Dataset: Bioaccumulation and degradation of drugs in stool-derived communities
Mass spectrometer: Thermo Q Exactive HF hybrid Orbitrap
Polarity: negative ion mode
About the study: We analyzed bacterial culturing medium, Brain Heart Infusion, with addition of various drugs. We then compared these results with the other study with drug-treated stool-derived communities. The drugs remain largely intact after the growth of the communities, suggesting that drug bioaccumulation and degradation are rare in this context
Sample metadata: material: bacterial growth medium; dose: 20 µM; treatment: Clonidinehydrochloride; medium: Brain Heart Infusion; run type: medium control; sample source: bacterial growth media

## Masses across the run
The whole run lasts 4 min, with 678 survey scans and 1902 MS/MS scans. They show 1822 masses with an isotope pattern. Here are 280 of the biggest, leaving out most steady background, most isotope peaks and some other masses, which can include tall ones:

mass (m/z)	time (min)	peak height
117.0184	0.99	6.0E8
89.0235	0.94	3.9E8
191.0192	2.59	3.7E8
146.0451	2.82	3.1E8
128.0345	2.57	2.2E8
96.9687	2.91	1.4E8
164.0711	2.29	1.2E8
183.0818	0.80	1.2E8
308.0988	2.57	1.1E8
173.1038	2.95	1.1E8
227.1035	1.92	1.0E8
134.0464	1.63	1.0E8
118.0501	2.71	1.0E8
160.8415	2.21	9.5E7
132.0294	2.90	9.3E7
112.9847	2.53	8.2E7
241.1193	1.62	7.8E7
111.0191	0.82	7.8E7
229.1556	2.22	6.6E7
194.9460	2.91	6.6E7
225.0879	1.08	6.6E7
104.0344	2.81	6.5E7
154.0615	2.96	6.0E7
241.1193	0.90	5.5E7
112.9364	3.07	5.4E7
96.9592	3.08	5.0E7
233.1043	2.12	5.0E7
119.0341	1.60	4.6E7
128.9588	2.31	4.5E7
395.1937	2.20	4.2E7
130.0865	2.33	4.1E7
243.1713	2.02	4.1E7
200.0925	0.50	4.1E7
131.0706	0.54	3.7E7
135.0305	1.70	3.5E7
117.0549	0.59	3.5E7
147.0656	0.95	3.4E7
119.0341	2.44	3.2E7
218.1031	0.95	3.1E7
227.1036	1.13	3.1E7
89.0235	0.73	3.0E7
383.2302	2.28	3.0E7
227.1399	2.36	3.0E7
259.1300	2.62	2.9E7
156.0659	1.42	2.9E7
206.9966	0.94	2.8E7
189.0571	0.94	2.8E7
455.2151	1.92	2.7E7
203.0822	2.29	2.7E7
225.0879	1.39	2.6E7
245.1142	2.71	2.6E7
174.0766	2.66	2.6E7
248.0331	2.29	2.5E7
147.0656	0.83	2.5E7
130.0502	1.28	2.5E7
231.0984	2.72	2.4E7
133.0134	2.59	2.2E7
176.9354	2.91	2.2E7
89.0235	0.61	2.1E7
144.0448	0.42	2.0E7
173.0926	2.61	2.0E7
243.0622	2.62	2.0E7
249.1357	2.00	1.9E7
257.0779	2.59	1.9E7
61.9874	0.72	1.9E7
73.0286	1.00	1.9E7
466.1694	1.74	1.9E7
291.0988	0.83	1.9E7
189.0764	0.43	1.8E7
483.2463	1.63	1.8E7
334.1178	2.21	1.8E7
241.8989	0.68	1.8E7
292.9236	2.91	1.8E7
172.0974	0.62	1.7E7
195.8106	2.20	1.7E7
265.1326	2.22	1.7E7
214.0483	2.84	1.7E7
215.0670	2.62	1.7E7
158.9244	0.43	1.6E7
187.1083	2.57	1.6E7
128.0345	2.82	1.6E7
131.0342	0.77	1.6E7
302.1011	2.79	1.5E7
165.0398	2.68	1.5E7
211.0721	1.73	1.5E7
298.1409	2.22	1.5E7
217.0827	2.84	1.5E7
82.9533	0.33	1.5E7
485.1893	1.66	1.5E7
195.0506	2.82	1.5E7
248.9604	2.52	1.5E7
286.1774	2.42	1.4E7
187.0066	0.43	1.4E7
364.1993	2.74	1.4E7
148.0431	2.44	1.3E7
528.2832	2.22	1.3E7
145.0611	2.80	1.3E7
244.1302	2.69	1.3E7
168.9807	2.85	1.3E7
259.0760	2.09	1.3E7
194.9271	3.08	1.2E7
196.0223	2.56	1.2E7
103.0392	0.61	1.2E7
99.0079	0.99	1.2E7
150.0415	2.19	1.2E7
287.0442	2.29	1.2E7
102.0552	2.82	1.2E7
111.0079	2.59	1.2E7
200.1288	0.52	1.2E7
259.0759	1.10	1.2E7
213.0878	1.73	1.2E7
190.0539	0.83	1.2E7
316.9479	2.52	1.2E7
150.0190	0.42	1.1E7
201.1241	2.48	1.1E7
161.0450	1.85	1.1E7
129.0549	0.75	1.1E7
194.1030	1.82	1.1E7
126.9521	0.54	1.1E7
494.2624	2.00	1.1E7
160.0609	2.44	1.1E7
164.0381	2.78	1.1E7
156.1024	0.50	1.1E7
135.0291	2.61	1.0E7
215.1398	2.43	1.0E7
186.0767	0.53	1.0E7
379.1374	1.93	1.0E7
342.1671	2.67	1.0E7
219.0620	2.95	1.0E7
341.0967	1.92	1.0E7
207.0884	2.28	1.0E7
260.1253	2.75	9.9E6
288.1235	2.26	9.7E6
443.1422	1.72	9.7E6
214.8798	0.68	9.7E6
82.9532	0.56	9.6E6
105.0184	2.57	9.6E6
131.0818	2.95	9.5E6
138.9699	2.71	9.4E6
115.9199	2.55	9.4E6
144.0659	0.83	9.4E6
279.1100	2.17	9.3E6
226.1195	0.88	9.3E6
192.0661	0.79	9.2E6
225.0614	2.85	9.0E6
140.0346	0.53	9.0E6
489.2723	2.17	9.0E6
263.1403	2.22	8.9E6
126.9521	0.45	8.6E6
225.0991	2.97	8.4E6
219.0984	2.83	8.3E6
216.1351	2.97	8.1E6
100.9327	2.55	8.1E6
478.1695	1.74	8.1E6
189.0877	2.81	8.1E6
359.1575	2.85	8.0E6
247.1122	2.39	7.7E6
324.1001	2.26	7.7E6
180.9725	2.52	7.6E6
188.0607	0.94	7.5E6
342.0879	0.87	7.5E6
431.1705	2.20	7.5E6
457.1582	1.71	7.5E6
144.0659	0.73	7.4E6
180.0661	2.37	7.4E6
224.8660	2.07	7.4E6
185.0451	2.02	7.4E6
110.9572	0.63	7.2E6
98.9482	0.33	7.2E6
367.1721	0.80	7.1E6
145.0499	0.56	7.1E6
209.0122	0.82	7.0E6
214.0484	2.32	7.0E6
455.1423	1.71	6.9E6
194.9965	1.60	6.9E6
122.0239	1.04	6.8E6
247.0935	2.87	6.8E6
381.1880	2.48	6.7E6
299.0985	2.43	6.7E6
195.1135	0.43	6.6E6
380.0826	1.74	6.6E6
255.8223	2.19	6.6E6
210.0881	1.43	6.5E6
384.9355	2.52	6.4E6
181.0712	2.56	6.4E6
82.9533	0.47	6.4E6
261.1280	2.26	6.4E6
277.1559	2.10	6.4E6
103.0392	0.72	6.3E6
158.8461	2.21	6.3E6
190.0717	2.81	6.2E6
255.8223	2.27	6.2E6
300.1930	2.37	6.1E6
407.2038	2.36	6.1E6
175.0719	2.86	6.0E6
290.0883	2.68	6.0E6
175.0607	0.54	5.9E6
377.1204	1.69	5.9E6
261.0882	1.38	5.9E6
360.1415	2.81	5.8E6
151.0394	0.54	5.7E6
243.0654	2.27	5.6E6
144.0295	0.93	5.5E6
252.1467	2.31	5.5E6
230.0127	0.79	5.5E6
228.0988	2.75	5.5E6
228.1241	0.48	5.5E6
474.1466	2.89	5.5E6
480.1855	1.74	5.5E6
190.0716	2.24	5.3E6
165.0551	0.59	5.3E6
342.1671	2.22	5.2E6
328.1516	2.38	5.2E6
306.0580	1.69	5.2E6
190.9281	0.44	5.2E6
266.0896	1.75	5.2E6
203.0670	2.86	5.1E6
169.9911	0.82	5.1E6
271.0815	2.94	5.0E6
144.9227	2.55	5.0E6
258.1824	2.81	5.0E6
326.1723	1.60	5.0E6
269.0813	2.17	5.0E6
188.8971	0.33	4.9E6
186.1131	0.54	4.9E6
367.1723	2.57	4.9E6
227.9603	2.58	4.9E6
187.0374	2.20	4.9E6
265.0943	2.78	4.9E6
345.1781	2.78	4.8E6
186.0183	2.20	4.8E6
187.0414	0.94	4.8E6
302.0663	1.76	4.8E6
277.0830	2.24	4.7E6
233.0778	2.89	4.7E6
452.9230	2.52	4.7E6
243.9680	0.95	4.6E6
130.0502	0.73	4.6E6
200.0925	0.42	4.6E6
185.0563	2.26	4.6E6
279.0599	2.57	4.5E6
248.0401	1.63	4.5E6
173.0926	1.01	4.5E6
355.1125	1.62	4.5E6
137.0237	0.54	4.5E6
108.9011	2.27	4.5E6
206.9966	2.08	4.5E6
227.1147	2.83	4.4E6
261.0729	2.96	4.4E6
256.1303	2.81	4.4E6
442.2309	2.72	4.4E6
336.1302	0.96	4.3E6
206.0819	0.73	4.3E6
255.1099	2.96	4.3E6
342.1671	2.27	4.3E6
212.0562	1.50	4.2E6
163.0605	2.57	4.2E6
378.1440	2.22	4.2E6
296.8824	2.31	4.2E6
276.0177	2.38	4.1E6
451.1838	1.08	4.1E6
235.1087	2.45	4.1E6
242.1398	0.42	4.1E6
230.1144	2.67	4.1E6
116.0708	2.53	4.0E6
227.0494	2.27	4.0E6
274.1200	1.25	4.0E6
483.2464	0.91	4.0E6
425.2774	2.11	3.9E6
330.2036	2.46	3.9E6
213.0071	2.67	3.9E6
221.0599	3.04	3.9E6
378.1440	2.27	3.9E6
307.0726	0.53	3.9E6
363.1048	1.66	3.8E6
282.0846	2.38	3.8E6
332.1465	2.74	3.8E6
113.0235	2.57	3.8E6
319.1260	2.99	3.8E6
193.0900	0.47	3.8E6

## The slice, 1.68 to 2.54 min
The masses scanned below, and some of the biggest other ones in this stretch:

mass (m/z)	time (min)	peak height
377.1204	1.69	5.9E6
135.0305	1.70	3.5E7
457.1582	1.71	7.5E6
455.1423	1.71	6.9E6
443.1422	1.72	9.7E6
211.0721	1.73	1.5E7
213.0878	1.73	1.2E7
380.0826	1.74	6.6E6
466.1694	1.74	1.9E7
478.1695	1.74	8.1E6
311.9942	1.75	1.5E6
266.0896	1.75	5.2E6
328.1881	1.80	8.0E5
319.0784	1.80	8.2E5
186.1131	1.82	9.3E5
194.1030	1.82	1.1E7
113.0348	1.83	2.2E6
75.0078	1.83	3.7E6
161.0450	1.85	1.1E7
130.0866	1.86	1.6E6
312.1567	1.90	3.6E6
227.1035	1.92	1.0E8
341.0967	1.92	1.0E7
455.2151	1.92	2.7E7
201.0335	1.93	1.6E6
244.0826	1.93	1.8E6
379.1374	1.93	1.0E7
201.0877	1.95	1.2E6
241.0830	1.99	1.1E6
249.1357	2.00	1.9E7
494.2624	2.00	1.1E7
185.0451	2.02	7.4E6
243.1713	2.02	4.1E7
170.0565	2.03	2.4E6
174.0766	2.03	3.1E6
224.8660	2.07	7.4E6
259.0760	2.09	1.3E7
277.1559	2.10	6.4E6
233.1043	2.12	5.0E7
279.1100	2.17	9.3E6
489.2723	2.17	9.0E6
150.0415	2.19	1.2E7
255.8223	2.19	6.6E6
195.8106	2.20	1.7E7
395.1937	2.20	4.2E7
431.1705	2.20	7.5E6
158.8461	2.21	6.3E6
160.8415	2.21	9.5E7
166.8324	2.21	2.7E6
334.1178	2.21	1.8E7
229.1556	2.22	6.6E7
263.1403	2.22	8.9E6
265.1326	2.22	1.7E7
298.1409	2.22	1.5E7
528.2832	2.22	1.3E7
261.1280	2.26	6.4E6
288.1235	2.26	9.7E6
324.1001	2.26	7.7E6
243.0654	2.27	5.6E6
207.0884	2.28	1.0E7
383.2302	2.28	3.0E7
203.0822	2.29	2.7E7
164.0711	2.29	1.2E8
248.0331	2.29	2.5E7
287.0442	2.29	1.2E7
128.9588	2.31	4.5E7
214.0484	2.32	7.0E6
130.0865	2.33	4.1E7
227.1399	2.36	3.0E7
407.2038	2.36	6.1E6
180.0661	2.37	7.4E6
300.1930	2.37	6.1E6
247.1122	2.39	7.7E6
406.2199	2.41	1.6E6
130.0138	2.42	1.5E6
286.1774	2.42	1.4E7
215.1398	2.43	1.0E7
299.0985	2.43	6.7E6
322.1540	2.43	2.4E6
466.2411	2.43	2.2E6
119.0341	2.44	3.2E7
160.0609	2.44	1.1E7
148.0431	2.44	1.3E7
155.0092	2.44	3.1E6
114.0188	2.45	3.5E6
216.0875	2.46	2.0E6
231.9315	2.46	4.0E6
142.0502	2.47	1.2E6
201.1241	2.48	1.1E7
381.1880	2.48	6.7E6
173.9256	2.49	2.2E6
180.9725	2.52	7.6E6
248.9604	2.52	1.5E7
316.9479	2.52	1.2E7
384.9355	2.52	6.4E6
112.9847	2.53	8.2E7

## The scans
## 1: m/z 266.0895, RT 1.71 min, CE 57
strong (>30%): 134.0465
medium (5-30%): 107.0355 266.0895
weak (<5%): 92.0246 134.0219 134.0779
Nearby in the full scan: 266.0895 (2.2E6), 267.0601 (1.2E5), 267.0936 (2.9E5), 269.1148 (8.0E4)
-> [M-H]- of C10H13N5O4, probably Adenosine, Nc1ncnc2c1ncn2C1OC(CO)C(O)C1O.
Structure candidates for C10H13N5O4 [M-H]-, most likely first: Adenosine, Nc1ncnc2c1ncn2C1OC(CO)C(O)C1O 78% | not listed 22%
Peaks: 92.0246 C4H2N3- | 134.0465 C5H4N5- deprotonated adenine | 266.0895 precursor

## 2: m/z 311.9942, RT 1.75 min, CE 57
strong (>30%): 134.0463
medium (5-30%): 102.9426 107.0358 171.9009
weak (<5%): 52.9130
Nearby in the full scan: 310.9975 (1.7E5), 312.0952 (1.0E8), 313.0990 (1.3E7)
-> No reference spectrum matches. Tentative formulas, best first: C8H11NO8PS-, score 0.15. The spectrum may be mixed.

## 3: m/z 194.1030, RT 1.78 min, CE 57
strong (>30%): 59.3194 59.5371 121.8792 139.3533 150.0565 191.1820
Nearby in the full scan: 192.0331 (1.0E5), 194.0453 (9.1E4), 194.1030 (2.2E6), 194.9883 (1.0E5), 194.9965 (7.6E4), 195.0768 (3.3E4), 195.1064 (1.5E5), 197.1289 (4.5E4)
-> Best ion formula, uncertain: C7H16NO5-. Some main peaks are unassigned, so the spectrum may be mixed.

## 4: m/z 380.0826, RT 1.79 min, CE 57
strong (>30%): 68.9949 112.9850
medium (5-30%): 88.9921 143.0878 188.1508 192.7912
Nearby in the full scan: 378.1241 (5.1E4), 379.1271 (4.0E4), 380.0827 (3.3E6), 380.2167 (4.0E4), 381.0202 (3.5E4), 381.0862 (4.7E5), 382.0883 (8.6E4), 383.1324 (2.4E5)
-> Elutes with scan 1, and together they fit one molecule, C10H13N5O4, as [M-H]- there and [M+CF3COO]- here. [M+CF3COO]- of C10H13N5O4, probably Adenosine, Nc1ncnc2c1ncn2C1OC(CO)C(O)C1O. This ion alone may not settle the call.
Peaks: 68.9949 CF3- | 112.9850 C2F3O2- | 143.0878 C8H12FO-

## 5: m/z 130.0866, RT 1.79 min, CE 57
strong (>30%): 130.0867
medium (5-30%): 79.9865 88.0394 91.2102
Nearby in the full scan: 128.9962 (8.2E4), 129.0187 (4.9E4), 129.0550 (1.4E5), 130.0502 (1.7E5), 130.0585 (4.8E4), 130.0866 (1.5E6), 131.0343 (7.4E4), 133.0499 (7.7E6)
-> Best ion formula, uncertain: C6H12NO2-. A better scan would help confirm this.

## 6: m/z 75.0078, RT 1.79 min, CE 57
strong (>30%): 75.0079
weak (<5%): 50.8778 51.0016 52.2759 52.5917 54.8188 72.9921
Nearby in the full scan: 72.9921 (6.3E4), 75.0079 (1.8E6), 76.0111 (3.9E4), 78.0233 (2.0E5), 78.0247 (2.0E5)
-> Ion formula C2H3O3-; adduct and structure open. A better scan would help confirm this.

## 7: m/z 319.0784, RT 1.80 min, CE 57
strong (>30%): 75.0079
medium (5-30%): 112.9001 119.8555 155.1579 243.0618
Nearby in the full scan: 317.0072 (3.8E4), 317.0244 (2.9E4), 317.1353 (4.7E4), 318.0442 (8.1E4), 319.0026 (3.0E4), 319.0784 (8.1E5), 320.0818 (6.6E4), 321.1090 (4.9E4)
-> Best ion formula, uncertain: C11H15N2O9-. A better scan would help confirm this.
Peaks: 75.0079 C2H3O3- | 243.0618 C9H11N2O6- (loss of C2H4O3)

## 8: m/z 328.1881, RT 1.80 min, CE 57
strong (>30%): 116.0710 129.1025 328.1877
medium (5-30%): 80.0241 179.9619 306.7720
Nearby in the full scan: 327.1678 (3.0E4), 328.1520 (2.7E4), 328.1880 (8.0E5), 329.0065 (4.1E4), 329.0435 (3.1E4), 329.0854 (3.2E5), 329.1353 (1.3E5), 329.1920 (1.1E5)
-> Ion formula C15H26N3O5-; adduct and structure open. A better scan would help confirm this.
Peaks: 80.0241 C3H2N3- | 116.0710 C5H10NO2- | 129.1025 C6H13N2O- | 328.1877 precursor

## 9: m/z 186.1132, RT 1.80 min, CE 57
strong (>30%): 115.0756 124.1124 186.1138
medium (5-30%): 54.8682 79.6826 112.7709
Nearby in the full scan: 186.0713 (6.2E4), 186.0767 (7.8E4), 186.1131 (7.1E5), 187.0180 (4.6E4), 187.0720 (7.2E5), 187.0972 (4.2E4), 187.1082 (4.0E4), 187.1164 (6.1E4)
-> Likely formula C9H17NO3 ([M-H]-, ion C9H16NO3-). Class: Carboxylic acids and derivatives.
Structure candidates for C9H17NO3 [M-H]-, most likely first: 4-methyl-2-(2-oxopropylamino)pentanoic acid, CC(=O)CNC(CC(C)C)C(=O)O 50% | 3-methyl-2-(2-oxopropylamino)pentanoic acid, CCC(C)C(NCC(C)=O)C(=O)O 5% | not listed 45%
Peaks: 115.0756 C6H11O2- (loss of C3H5NO) | 124.1124 C8H14N- (loss of CH2O3) | 186.1138 precursor

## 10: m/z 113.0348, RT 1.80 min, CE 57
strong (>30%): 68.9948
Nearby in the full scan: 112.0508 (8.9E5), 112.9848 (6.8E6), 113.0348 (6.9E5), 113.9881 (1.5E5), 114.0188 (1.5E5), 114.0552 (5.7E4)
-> Ion formula C4H5N2O2-; adduct and structure open. Possibly formed in the source. Some main peaks are unassigned, so the spectrum may be mixed. The spectrum may be mixed.

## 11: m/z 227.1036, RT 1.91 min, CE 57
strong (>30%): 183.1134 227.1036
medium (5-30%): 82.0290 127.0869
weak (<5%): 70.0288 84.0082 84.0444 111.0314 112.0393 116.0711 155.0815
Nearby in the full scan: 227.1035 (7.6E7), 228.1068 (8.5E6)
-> Ion formula C10H15N2O4-; adduct and structure open. Class: Carboxylic acids and derivatives.
Peaks: 70.0288 C3H4NO- | 82.0290 C4H4NO- | 84.0444 C4H6NO- | 112.0393 C5H6NO2- | 116.0711 C5H10NO2- | 127.0869 C6H11N2O- | 183.1134 C9H15N2O2- (loss of CO2) | 227.1036 precursor

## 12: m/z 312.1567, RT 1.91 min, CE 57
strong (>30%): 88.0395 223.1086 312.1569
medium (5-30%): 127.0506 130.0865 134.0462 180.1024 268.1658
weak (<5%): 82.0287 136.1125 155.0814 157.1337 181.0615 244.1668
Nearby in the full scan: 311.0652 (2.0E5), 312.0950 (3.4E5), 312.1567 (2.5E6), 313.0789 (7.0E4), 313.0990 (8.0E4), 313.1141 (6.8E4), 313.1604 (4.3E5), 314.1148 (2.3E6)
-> Ion formula C14H22N3O5-; adduct and structure open.
Peaks: 82.0287 C4H4NO- | 88.0395 C3H6NO2- | 127.0506 C5H7N2O2- | 130.0865 C6H12NO2- | 134.0462 C4H8NO4- | 136.1125 C9H14N- | 155.0814 C7H11N2O2- | 157.1337 C8H17N2O- | 180.1024 C10H14NO2- | 181.0615 C8H9N2O3- | 223.1086 C11H15N2O3- (loss of C3H7NO2) | 268.1658 C13H22N3O3- (loss of CO2) | 312.1569 precursor

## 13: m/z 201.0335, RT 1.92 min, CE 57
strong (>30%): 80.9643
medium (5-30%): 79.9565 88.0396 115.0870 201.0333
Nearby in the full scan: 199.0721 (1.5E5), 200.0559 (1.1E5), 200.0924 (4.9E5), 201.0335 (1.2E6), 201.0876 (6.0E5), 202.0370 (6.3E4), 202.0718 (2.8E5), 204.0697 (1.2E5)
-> Likely formula C7H10N2O3S ([M-H]-, ion C7H9N2O3S-).
Structure candidates for C7H10N2O3S [M-H]-, most likely first: (4-aminoanilino)methanesulfonic acid, Nc1ccc(NCS(=O)(=O)O)cc1 14% | (2,5-diaminophenyl)methanesulfonic acid, Nc1ccc(N)c(CS(=O)(=O)O)c1 7% | not listed 79%
Peaks: 80.9643 HO3S- | 88.0396 C3H6NO2- | 201.0333 precursor

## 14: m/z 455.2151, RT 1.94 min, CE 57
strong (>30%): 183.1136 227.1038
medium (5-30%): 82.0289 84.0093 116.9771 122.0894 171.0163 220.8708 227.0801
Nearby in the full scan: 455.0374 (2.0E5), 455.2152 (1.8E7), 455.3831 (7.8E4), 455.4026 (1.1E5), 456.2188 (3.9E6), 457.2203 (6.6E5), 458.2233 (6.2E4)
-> Elutes with scan 11, and together they fit one molecule, C10H16N2O4, as [M-H]- there and [2M-H]- here. That would make the ion C20H31N4O8-.
Peaks: 82.0289 C4H4NO- | 84.0093 C3H2NO2- | 183.1136 C9H15N2O2- | 227.0801 C13H11N2O2-

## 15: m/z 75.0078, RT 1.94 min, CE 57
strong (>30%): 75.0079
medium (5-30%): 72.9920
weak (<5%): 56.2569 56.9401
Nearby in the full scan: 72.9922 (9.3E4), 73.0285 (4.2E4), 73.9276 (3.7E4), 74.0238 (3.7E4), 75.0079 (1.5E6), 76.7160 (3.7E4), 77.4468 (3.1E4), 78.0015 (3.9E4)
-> Ion formula C2H3O3-; adduct and structure open. A better scan would help confirm this.

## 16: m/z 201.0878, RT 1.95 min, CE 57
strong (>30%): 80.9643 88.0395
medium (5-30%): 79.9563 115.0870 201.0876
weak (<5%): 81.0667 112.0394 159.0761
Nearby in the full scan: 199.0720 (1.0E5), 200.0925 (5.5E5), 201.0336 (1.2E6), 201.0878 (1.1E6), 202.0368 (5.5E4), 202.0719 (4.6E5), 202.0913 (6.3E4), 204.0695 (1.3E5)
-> Ion formula C8H13N2O4-; adduct and structure open. The spectrum may be mixed.

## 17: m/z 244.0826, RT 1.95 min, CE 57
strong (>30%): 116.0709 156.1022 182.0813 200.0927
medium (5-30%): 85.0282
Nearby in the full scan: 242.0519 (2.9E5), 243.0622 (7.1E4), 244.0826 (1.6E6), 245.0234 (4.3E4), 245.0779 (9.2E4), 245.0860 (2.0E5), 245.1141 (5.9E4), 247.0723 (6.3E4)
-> Likely formula C10H15NO6 ([M-H]-, ion C10H14NO6-). Class: Carboxylic acids and derivatives.
Peaks: 85.0282 C4H5O2- | 116.0709 C5H10NO2- | 156.1022 C8H14NO2- (loss of C2O4) | 182.0813 C9H12NO3- (loss of CH2O3) | 200.0927 C9H14NO4- (loss of CO2)

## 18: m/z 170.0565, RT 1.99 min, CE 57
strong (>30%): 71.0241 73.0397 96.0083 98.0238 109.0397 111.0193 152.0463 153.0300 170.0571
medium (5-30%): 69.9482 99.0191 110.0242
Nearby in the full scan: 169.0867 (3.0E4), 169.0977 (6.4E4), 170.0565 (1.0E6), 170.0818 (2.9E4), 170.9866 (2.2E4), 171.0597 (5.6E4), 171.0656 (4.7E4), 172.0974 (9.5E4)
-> Ion formula C6H8N3O3-; adduct and structure open. Class: Carboxylic acids and derivatives.
Peaks: 71.0241 C2H3N2O- (loss of C4H5NO2) | 73.0397 C2H5N2O- (loss of C4H3NO2) | 96.0083 C4H2NO2- (loss of C2H6N2O) | 98.0238 C4H4NO2- (loss of C2H4N2O) | 99.0191 C3H3N2O2- (loss of C3H5NO) | 109.0397 C5H5N2O- (loss of CH3NO2) | 110.0242 C5H4NO2- (loss of CH4N2O) | 111.0193 C4H3N2O2- (loss of C2H5NO) | 152.0463 C6H6N3O2- (loss of H2O) | 153.0300 C6H5N2O3- (loss of NH3) | 170.0571 precursor

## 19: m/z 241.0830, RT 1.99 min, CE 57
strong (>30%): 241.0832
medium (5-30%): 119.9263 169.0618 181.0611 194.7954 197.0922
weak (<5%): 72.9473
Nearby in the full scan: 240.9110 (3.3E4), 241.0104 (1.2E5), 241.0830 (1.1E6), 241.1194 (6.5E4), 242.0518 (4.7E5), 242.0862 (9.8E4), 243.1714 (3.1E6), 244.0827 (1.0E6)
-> Ion formula C10H13N2O5-; adduct and structure open.
Peaks: 169.0618 C7H9N2O3- (loss of C3H4O2) | 181.0611 C8H9N2O3- (loss of C2H4O2) | 197.0922 C9H13N2O3- (loss of CO2) | 241.0832 precursor

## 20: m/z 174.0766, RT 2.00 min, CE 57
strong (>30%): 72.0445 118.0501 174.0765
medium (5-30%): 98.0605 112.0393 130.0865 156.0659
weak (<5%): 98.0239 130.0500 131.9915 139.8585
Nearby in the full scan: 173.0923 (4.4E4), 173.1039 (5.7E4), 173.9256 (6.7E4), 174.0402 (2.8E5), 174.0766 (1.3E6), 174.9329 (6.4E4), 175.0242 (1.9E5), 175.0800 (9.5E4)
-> Ion formula C7H12NO4-; adduct and structure open. Class: Carboxylic acids and derivatives.
Peaks: 72.0445 C3H6NO- | 98.0239 C4H4NO2- (loss of C3H8O2) | 98.0605 C5H8NO- (loss of C2H4O3) | 112.0393 C5H6NO2- (loss of C2H6O2) | 118.0501 C4H8NO3- (loss of C3H4O) | 130.0500 C5H8NO3- (loss of C2H4O) | 130.0865 C6H12NO2- (loss of CO2) | 156.0659 C7H10NO3- (loss of H2O) | 174.0765 precursor

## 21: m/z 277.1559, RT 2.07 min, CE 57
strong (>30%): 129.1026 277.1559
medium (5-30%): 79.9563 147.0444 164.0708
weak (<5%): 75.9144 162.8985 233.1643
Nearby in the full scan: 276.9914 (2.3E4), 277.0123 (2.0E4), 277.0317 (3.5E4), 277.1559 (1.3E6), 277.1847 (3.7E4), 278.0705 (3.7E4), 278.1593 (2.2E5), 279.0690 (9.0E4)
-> Ion formula C15H21N2O3-; adduct and structure open. Class: Carboxylic acids and derivatives.
Peaks: 129.1026 C6H13N2O- | 147.0444 C9H7O2- | 164.0708 C9H10NO2- | 233.1643 C14H21N2O- (loss of CO2) | 277.1559 precursor

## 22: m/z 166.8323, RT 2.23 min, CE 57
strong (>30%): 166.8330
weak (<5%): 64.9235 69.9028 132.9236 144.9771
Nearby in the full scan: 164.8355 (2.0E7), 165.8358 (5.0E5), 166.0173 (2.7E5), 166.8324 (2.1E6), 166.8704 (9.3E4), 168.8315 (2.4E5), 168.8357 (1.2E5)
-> Likely inorganic or metal-containing ion.

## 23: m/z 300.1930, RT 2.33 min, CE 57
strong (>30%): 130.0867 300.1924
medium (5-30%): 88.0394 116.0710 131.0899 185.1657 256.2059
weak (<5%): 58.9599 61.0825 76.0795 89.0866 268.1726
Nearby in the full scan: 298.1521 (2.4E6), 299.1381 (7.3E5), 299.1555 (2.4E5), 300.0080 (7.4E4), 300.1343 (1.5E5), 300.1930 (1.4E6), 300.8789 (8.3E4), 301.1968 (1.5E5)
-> Likely formula C14H27N3O4 ([M-H]-, ion C14H26N3O4-). Class: Polypeptides. A better scan would help confirm this.
Structure candidates for C14H27N3O4 [M-H]-, most likely first: Val-Ala-Ile, CCC(C)C(NC(=O)C(C)NC(=O)C(N)C(C)C)C(=O)O 5% | Val-Ala-Leu, CC(C)CC(NC(=O)C(C)NC(=O)C(N)C(C)C)C(=O)O 5% | not listed 90%
Peaks: 88.0394 C3H6NO2- | 116.0710 C5H10NO2- | 130.0867 C6H12NO2- | 185.1657 C10H21N2O- | 300.1924 precursor

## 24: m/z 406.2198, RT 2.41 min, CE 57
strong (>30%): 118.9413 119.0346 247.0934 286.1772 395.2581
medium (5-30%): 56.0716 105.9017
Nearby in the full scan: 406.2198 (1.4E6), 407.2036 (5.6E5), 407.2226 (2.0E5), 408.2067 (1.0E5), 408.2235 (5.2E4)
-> Best ion formula, uncertain: C15H37NO9P-. A better scan would help confirm this.
Peaks: 119.0346 C4H7O4- | 247.0934 C7H20O7P- | 286.1772 C11H29NO5P-

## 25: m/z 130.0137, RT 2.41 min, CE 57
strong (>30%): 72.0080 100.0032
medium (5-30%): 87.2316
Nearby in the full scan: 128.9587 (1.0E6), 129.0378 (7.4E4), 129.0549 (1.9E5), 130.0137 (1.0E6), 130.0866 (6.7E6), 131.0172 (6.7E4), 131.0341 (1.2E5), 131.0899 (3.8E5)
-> Likely formula C4H5NO4 ([M-H]-, ion C4H4NO4-). The spectrum may be mixed.
Peaks: 72.0080 C2H2NO2- (loss of C2H2O2) | 100.0032 C3H2NO3- (loss of CH2O)

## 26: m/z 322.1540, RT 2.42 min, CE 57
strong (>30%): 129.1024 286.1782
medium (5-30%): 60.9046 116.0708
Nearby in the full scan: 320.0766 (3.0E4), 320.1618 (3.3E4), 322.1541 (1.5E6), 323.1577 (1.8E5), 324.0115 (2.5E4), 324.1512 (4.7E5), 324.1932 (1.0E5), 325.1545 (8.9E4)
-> Likely formula C13H25N3O4 ([M+Cl]-, ion C13H25ClN3O4-).

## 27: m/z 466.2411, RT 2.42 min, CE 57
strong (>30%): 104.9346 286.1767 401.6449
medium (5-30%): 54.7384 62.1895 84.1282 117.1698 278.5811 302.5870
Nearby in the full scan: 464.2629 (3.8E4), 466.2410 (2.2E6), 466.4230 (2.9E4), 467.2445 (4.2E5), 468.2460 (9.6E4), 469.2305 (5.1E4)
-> Best ion formula, uncertain: C17H41NO11P-. This ion alone may not settle the call. Some main peaks are unassigned, so the spectrum may be mixed.

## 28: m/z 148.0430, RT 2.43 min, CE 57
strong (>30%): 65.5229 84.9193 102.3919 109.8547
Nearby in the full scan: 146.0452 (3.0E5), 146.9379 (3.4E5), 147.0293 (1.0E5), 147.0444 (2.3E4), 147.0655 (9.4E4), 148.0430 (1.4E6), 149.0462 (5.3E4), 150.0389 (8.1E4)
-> Best ion formula, uncertain: C5H10NO2S-. A better scan would help confirm this. Some main peaks are unassigned, so the spectrum may be mixed.

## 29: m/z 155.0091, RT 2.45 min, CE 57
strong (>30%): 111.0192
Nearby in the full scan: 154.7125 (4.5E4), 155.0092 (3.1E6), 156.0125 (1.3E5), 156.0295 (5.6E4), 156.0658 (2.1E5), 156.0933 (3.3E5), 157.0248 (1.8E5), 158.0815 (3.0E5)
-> [M-H]- of C5H4N2O4; best candidate, uncertain: Orotic acid, O=C(O)c1cc(O)nc(O)n1. Class: Diazines.
Structure candidates for C5H4N2O4 [M-H]-, most likely first: Orotic acid, O=C(O)c1cc(O)nc(O)n1 56% | not listed 44%
Peaks: 111.0192 C4H3N2O2- (loss of CO2)

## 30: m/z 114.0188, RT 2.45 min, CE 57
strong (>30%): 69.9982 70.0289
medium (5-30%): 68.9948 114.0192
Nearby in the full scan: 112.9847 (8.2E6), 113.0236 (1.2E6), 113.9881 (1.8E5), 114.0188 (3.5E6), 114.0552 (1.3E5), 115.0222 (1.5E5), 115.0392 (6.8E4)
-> Likely formula C4H5NO3 ([M-H]-, ion C4H4NO3-).
Structure candidates for C4H5NO3 [M-H]-, most likely first: Maleamic acid, NC(=O)C=CC(=O)O 37% | 4-hydroxyiminobut-2-enoic acid, O=C(O)C=CC=NO 5% | 4-oxoazetidine-2-carboxylic acid, O=C1CC(C(=O)O)N1 5% | not listed 53%
Peaks: 70.0289 C3H4NO- (loss of CO2) | 114.0192 precursor

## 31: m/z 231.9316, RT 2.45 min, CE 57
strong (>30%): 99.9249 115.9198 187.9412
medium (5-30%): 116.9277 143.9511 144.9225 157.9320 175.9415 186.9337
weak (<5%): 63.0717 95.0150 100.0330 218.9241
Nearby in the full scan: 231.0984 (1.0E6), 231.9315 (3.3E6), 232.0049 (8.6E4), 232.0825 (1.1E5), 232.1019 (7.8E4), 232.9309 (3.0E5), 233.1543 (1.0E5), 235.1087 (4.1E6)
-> Likely inorganic or metal-containing ion.

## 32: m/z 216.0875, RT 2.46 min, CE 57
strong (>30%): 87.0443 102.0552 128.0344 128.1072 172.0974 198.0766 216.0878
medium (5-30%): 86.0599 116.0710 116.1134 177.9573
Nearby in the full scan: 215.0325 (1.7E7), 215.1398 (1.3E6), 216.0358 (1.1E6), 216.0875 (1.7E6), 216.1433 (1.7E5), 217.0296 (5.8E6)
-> [M-H]- of C9H15NO5, probably 2-(butanoylamino)pentanedioic acid, CCCC(=O)NC(CCC(=O)O)C(=O)O. Class: Carboxylic acids and derivatives.
Structure candidates for C9H15NO5 [M-H]-, most likely first: 2-(butanoylamino)pentanedioic acid, CCCC(=O)NC(CCC(=O)O)C(=O)O 72% | 2-(2-methylpropanoylamino)pentanedioic acid, CC(C)C(=O)NC(CCC(=O)O)C(=O)O (in silico) 5% | not listed 23%
Peaks: 86.0599 C4H8NO- | 87.0443 C4H7O2- | 102.0552 C4H8NO2- | 116.0710 C5H10NO2- | 128.0344 C5H6NO3- (loss of C4H8O2) | 128.1072 C7H14NO- (loss of C2O4) | 172.0974 C8H14NO3- (loss of CO2) | 198.0766 C9H12NO4- (loss of H2O) | 216.0878 precursor

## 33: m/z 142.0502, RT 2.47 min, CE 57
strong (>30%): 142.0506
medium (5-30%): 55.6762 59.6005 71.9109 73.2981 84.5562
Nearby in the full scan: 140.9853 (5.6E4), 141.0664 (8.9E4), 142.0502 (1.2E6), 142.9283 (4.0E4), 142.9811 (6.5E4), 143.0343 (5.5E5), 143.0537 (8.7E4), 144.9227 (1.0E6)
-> Best ion formula, uncertain: C6H8NO3-. This ion alone may not settle the call.

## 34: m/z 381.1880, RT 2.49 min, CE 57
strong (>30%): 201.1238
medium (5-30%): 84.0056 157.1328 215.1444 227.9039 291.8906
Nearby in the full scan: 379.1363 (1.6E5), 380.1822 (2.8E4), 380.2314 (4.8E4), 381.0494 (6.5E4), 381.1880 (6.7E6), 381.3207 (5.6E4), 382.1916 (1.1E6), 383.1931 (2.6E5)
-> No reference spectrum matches. No confident formula. Losses from the precursor: C6H12O6 to 201.1238.

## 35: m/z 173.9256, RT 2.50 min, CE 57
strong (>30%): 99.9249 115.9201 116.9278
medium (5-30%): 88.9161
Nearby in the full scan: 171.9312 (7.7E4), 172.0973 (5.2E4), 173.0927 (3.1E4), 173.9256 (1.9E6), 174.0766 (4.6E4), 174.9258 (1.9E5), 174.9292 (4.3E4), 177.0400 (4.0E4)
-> Likely metal adduct ion.

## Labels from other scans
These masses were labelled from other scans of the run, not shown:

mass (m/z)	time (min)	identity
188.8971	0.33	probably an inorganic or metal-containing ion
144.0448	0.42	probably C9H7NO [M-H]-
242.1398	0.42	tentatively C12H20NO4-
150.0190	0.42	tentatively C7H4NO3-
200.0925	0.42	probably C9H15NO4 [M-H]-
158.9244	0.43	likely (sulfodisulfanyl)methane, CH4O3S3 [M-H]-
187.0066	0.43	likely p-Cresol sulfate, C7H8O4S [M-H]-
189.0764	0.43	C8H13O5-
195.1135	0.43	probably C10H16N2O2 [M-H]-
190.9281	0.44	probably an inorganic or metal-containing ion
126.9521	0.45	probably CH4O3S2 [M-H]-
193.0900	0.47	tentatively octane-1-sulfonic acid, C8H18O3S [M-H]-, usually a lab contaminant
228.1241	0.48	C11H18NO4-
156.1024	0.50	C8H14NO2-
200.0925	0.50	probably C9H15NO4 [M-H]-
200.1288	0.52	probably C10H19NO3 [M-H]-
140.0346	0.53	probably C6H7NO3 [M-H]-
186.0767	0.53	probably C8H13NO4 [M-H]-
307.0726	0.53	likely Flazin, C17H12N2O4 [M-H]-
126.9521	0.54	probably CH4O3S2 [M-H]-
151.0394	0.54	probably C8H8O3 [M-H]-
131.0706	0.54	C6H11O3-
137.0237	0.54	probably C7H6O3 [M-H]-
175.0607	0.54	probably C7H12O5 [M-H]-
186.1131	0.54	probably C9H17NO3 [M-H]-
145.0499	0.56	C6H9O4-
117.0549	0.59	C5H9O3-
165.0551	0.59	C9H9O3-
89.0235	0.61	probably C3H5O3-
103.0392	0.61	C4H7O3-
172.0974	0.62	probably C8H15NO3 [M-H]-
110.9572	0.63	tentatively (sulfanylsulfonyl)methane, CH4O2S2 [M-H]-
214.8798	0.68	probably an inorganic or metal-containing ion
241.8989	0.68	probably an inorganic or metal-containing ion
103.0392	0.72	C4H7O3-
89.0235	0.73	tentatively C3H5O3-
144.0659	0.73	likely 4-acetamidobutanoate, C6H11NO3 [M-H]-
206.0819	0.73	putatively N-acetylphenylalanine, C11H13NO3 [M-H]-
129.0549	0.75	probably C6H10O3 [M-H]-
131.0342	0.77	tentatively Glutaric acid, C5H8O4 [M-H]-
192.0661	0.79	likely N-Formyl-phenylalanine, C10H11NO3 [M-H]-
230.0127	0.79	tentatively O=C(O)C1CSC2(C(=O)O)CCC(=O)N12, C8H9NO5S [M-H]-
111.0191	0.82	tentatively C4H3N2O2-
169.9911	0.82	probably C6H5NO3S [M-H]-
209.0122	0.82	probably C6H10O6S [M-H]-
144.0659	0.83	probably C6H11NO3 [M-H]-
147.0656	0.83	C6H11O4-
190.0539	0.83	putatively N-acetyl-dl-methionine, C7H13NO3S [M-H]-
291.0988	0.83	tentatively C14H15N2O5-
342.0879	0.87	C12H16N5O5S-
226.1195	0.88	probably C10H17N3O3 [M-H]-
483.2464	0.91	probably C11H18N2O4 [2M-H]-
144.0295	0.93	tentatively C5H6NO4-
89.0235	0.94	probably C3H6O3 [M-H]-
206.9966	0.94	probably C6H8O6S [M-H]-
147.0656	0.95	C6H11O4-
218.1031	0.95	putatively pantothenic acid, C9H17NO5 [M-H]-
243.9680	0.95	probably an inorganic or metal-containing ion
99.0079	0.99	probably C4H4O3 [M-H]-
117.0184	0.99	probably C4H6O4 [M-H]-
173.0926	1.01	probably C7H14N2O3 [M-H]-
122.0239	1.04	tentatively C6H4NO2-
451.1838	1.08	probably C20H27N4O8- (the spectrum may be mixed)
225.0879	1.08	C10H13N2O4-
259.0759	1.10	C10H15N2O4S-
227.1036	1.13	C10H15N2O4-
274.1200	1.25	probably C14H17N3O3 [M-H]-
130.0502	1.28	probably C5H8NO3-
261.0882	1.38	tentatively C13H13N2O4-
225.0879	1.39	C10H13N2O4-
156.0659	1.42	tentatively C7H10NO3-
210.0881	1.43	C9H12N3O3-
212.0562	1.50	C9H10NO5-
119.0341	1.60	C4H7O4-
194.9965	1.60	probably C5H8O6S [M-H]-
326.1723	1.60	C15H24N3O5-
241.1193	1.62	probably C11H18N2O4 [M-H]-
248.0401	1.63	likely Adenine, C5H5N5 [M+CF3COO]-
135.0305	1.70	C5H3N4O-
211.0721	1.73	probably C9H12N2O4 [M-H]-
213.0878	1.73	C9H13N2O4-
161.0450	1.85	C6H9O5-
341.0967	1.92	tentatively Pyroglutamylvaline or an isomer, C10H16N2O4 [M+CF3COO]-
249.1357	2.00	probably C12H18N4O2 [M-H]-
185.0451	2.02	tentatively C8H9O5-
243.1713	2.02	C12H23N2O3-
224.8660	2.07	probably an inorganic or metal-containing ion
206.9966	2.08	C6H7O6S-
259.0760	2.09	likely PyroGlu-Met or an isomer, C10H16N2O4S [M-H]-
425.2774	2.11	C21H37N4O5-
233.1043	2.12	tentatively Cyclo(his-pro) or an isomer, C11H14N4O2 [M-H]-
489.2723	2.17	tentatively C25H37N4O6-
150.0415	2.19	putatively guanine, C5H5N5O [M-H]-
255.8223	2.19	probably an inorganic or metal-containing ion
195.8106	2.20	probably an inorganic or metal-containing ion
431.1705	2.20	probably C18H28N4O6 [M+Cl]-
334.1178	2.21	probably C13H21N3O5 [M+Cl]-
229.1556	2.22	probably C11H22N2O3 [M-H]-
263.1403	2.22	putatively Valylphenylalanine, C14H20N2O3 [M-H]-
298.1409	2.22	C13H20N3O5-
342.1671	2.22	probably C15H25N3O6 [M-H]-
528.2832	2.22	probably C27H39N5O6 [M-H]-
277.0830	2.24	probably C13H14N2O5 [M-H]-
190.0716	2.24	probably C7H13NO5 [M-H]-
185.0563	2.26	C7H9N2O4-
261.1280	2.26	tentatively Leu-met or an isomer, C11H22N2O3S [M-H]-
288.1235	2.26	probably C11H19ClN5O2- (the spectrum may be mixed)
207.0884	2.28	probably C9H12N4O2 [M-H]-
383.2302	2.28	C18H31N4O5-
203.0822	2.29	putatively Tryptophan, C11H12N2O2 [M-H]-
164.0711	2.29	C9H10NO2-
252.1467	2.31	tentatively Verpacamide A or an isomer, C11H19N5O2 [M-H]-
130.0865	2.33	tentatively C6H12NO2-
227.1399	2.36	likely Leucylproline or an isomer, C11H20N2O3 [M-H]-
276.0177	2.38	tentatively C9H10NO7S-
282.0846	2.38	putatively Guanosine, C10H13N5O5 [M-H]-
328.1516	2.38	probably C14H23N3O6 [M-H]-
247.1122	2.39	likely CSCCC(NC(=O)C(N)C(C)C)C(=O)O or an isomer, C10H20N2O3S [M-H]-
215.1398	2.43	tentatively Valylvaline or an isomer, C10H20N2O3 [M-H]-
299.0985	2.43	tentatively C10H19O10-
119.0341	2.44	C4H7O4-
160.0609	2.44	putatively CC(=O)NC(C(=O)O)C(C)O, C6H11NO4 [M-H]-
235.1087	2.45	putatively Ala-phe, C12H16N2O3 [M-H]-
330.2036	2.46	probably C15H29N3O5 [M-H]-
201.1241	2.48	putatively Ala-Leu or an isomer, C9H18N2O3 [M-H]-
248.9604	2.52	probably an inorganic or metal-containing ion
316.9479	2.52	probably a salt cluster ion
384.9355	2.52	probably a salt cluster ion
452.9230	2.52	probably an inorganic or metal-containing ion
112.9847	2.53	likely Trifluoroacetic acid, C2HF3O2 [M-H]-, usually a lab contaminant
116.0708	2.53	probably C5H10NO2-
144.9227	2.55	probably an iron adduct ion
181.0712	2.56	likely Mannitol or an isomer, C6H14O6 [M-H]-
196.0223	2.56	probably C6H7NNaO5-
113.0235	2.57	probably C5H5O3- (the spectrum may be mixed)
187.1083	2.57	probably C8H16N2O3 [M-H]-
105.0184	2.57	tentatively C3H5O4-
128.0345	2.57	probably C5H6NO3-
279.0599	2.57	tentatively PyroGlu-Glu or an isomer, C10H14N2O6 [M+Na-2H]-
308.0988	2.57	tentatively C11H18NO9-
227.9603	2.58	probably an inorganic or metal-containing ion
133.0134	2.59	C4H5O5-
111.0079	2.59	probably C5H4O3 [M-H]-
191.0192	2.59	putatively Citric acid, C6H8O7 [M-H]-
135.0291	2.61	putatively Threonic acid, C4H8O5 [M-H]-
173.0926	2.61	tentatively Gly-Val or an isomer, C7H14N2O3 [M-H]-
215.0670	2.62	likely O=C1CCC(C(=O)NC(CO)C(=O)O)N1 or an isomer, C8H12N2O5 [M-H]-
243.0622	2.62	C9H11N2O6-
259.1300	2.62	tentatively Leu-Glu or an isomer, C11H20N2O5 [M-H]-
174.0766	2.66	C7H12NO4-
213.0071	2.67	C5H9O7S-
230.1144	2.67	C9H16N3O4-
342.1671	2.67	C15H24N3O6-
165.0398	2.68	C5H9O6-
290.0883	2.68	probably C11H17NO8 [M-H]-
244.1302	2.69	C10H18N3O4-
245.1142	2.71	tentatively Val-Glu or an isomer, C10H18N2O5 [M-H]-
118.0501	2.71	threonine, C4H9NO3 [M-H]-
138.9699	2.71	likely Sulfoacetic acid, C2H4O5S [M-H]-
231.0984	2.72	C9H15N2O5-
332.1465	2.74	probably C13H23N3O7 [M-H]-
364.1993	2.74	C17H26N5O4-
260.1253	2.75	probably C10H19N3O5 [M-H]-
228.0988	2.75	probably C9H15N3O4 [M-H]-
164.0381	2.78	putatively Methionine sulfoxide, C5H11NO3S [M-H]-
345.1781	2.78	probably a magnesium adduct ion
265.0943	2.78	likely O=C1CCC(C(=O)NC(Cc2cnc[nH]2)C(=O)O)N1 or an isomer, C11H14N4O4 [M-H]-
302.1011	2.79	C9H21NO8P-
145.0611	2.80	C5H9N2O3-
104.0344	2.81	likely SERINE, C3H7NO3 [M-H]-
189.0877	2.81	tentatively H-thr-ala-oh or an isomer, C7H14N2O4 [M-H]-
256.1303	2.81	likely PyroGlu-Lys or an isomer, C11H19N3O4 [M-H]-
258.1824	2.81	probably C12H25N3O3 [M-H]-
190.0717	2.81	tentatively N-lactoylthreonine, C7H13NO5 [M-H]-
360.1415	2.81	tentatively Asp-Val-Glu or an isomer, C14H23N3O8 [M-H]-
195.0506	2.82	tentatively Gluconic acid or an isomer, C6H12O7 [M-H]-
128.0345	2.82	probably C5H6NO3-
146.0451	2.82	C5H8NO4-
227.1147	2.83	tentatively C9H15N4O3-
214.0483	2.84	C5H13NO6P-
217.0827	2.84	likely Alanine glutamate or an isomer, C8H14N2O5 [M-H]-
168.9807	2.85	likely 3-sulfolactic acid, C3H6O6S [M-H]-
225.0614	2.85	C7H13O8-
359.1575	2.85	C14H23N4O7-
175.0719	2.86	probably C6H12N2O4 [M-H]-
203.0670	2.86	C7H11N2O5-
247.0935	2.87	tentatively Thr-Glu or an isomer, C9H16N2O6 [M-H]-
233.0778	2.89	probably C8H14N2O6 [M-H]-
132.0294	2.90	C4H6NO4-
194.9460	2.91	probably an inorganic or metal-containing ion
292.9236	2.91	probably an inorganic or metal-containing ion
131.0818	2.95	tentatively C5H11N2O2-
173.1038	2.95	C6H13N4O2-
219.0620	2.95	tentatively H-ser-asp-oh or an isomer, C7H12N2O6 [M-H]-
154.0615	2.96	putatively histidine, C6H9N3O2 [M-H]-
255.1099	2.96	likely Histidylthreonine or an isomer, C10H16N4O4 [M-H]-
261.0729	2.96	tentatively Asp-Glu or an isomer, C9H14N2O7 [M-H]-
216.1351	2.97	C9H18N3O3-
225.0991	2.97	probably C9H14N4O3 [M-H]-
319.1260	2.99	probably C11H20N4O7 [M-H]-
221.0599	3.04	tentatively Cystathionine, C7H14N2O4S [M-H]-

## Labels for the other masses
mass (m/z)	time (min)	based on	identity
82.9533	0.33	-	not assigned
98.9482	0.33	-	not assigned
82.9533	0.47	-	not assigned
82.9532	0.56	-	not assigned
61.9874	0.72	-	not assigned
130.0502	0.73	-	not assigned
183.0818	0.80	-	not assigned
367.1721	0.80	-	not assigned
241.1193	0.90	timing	probably [M-H]- of the molecule that gives 483.2464 (C11H18N2O4)
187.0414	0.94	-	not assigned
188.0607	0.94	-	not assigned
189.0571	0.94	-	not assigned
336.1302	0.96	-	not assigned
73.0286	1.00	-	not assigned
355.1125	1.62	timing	probably [M+CF3COO]- of the molecule that gives 241.1193 (C11H18N2O4)
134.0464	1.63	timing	probably [M-H]- of the molecule that gives 248.0401 (likely Adenine)
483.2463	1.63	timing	probably [2M-H]- of the molecule that gives 241.1193 (C11H18N2O4)
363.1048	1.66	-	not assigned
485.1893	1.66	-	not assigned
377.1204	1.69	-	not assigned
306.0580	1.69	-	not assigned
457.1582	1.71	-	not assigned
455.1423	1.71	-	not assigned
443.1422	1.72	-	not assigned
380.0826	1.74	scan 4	likely Adenosine, C10H13N5O4 [M+CF3COO]-
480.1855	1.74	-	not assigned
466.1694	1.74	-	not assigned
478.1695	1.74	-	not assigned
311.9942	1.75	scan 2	not assigned
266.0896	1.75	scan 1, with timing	probably [M-H]- of the molecule that gives 380.0826 (likely Adenosine)
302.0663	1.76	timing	probably [M+Cl]- of the molecule that gives 380.0826 (likely Adenosine)
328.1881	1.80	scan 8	probably C15H26N3O5-
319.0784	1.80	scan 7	tentatively C11H15N2O9-
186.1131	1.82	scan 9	probably C9H17NO3 [M-H]-
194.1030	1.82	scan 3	tentatively C7H16NO5- (the spectrum may be mixed)
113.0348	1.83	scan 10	probably C4H5N2O2- (the spectrum may be mixed)
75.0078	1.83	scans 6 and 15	probably C2H3O3-
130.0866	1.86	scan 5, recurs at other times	tentatively C6H12NO2- (perhaps background, or a peak's tail)
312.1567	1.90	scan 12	C14H22N3O5-
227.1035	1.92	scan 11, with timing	probably [M-H]- of the molecule that gives 341.0967 (tentatively Pyroglutamylvaline or an isomer)
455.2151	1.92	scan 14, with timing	probably [2M-H]- of the molecule that gives 341.0967 (tentatively Pyroglutamylvaline or an isomer)
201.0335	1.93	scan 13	probably C7H10N2O3S [M-H]-
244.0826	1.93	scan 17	probably C10H15NO6 [M-H]-
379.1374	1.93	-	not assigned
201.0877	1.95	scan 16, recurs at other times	probably C8H13N2O4- (the spectrum may be mixed) (perhaps background, or a peak's tail)
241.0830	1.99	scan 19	C10H13N2O5-
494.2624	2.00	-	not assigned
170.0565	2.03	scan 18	C6H8N3O3-
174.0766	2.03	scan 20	C7H12NO4-
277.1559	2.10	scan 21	C15H21N2O3-
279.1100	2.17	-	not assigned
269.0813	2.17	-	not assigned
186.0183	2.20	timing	probably [M+Cl]- of the molecule that gives 150.0415 (putatively guanine)
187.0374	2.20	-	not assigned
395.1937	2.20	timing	probably [M-H]- of the molecule that gives 431.1705 (C18H28N4O6)
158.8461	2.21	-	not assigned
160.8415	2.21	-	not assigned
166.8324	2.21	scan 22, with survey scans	probably an isotope peak of 164.8355
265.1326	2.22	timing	probably [M+Cl]- of the molecule that gives 229.1556 (C11H22N2O3)
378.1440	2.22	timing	probably [M+Cl]- of the molecule that gives 342.1671 (C15H25N3O6)
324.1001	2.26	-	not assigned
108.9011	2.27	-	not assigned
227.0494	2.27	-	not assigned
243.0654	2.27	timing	probably [M+Cl]- of the molecule that gives 207.0884 (C9H12N4O2)
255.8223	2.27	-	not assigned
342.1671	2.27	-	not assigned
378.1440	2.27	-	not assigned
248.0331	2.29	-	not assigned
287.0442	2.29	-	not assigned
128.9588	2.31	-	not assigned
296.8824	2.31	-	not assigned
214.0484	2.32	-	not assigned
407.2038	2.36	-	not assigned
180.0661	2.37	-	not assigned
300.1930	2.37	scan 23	probably C14H27N3O4 [M-H]-
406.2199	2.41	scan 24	tentatively C15H37NO9P-
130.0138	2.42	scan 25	probably C4H5NO4 [M-H]- (the spectrum may be mixed)
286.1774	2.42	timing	probably [M-H]- of the molecule that gives 322.1540 (C13H25N3O4)
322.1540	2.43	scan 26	probably C13H25N3O4 [M+Cl]-
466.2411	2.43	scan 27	tentatively C17H41NO11P- (the spectrum may be mixed)
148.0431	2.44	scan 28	tentatively C5H10NO2S- (the spectrum may be mixed)
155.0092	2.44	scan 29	tentatively Orotic acid, C5H4N2O4 [M-H]-
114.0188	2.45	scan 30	probably C4H5NO3 [M-H]-
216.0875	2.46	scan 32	likely 2-(butanoylamino)pentanedioic acid, C9H15NO5 [M-H]-
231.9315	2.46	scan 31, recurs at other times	probably an inorganic or metal-containing ion (perhaps background, or a peak's tail)
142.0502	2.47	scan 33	tentatively C6H8NO3-
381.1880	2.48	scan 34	not assigned
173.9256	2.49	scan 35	probably a metal adduct ion
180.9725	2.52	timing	probably [M-H+HCOONa]- of the molecule that gives 112.9847 (likely Trifluoroacetic acid), usually a lab contaminant
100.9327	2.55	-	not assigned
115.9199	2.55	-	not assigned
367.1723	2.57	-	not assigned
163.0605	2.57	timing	probably [M-H-H2O]- of the molecule that gives 181.0712 (likely Mannitol or an isomer)
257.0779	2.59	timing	probably [M-H]- of the molecule that gives 279.0599 (tentatively PyroGlu-Glu or an isomer)
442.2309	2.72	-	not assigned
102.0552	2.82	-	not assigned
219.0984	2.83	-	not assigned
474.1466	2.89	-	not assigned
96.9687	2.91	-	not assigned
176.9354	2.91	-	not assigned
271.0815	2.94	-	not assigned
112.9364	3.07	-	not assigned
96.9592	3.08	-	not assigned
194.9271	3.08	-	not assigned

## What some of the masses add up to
- At 0.91 min, 2 masses probably come from one molecule, C11H18N2O4: 483.2464 [2M-H]- and 241.1193 [M-H]-.
- At 1.62 min, 3 masses probably come from one molecule, C11H18N2O4: 241.1193 [M-H]-, 355.1125 [M+CF3COO]- and 483.2463 [2M-H]-.
- At 1.63 min, 2 masses probably come from one molecule, likely Adenine (C5H5N5): 248.0401 [M+CF3COO]- and 134.0464 [M-H]-.
- At 1.74 min, 3 masses probably come from one molecule, likely Adenosine (C10H13N5O4): 380.0826 [M+CF3COO]-, 266.0896 [M-H]- and 302.0663 [M+Cl]-.
- At 1.92 min, 3 masses probably come from one molecule, tentatively Pyroglutamylvaline or an isomer (C10H16N2O4): 341.0967 [M+CF3COO]-, 227.1035 [M-H]- and 455.2151 [2M-H]-.
- At 2.19 min, 2 masses probably come from one molecule, putatively guanine (C5H5N5O): 150.0415 [M-H]- and 186.0183 [M+Cl]-.
- At 2.20 min, 2 masses probably come from one molecule, C18H28N4O6: 431.1705 [M+Cl]- and 395.1937 [M-H]-.
- At 2.22 min, 2 masses probably come from one molecule, C11H22N2O3: 229.1556 [M-H]- and 265.1326 [M+Cl]-.
- At 2.22 min, 2 masses probably come from one molecule, C15H25N3O6: 342.1671 [M-H]- and 378.1440 [M+Cl]-.
- At 2.28 min, 2 masses probably come from one molecule, C9H12N4O2: 207.0884 [M-H]- and 243.0654 [M+Cl]-.
- At 2.43 min, 2 masses probably come from one molecule, C13H25N3O4: 322.1540 [M+Cl]- and 286.1774 [M-H]-.
- At 2.53 min, 2 masses probably come from one molecule, likely Trifluoroacetic acid (C2HF3O2), usually a lab contaminant: 112.9847 [M-H]- and 180.9725 [M-H+HCOONa]-.
- At 2.56 min, 2 masses probably come from one molecule, likely Mannitol or an isomer (C6H14O6): 181.0712 [M-H]- and 163.0605 [M-H-H2O]-.
- At 2.57 min, 2 masses probably come from one molecule, tentatively PyroGlu-Glu or an isomer (C10H14N2O6): 279.0599 [M+Na-2H]- and 257.0779 [M-H]-.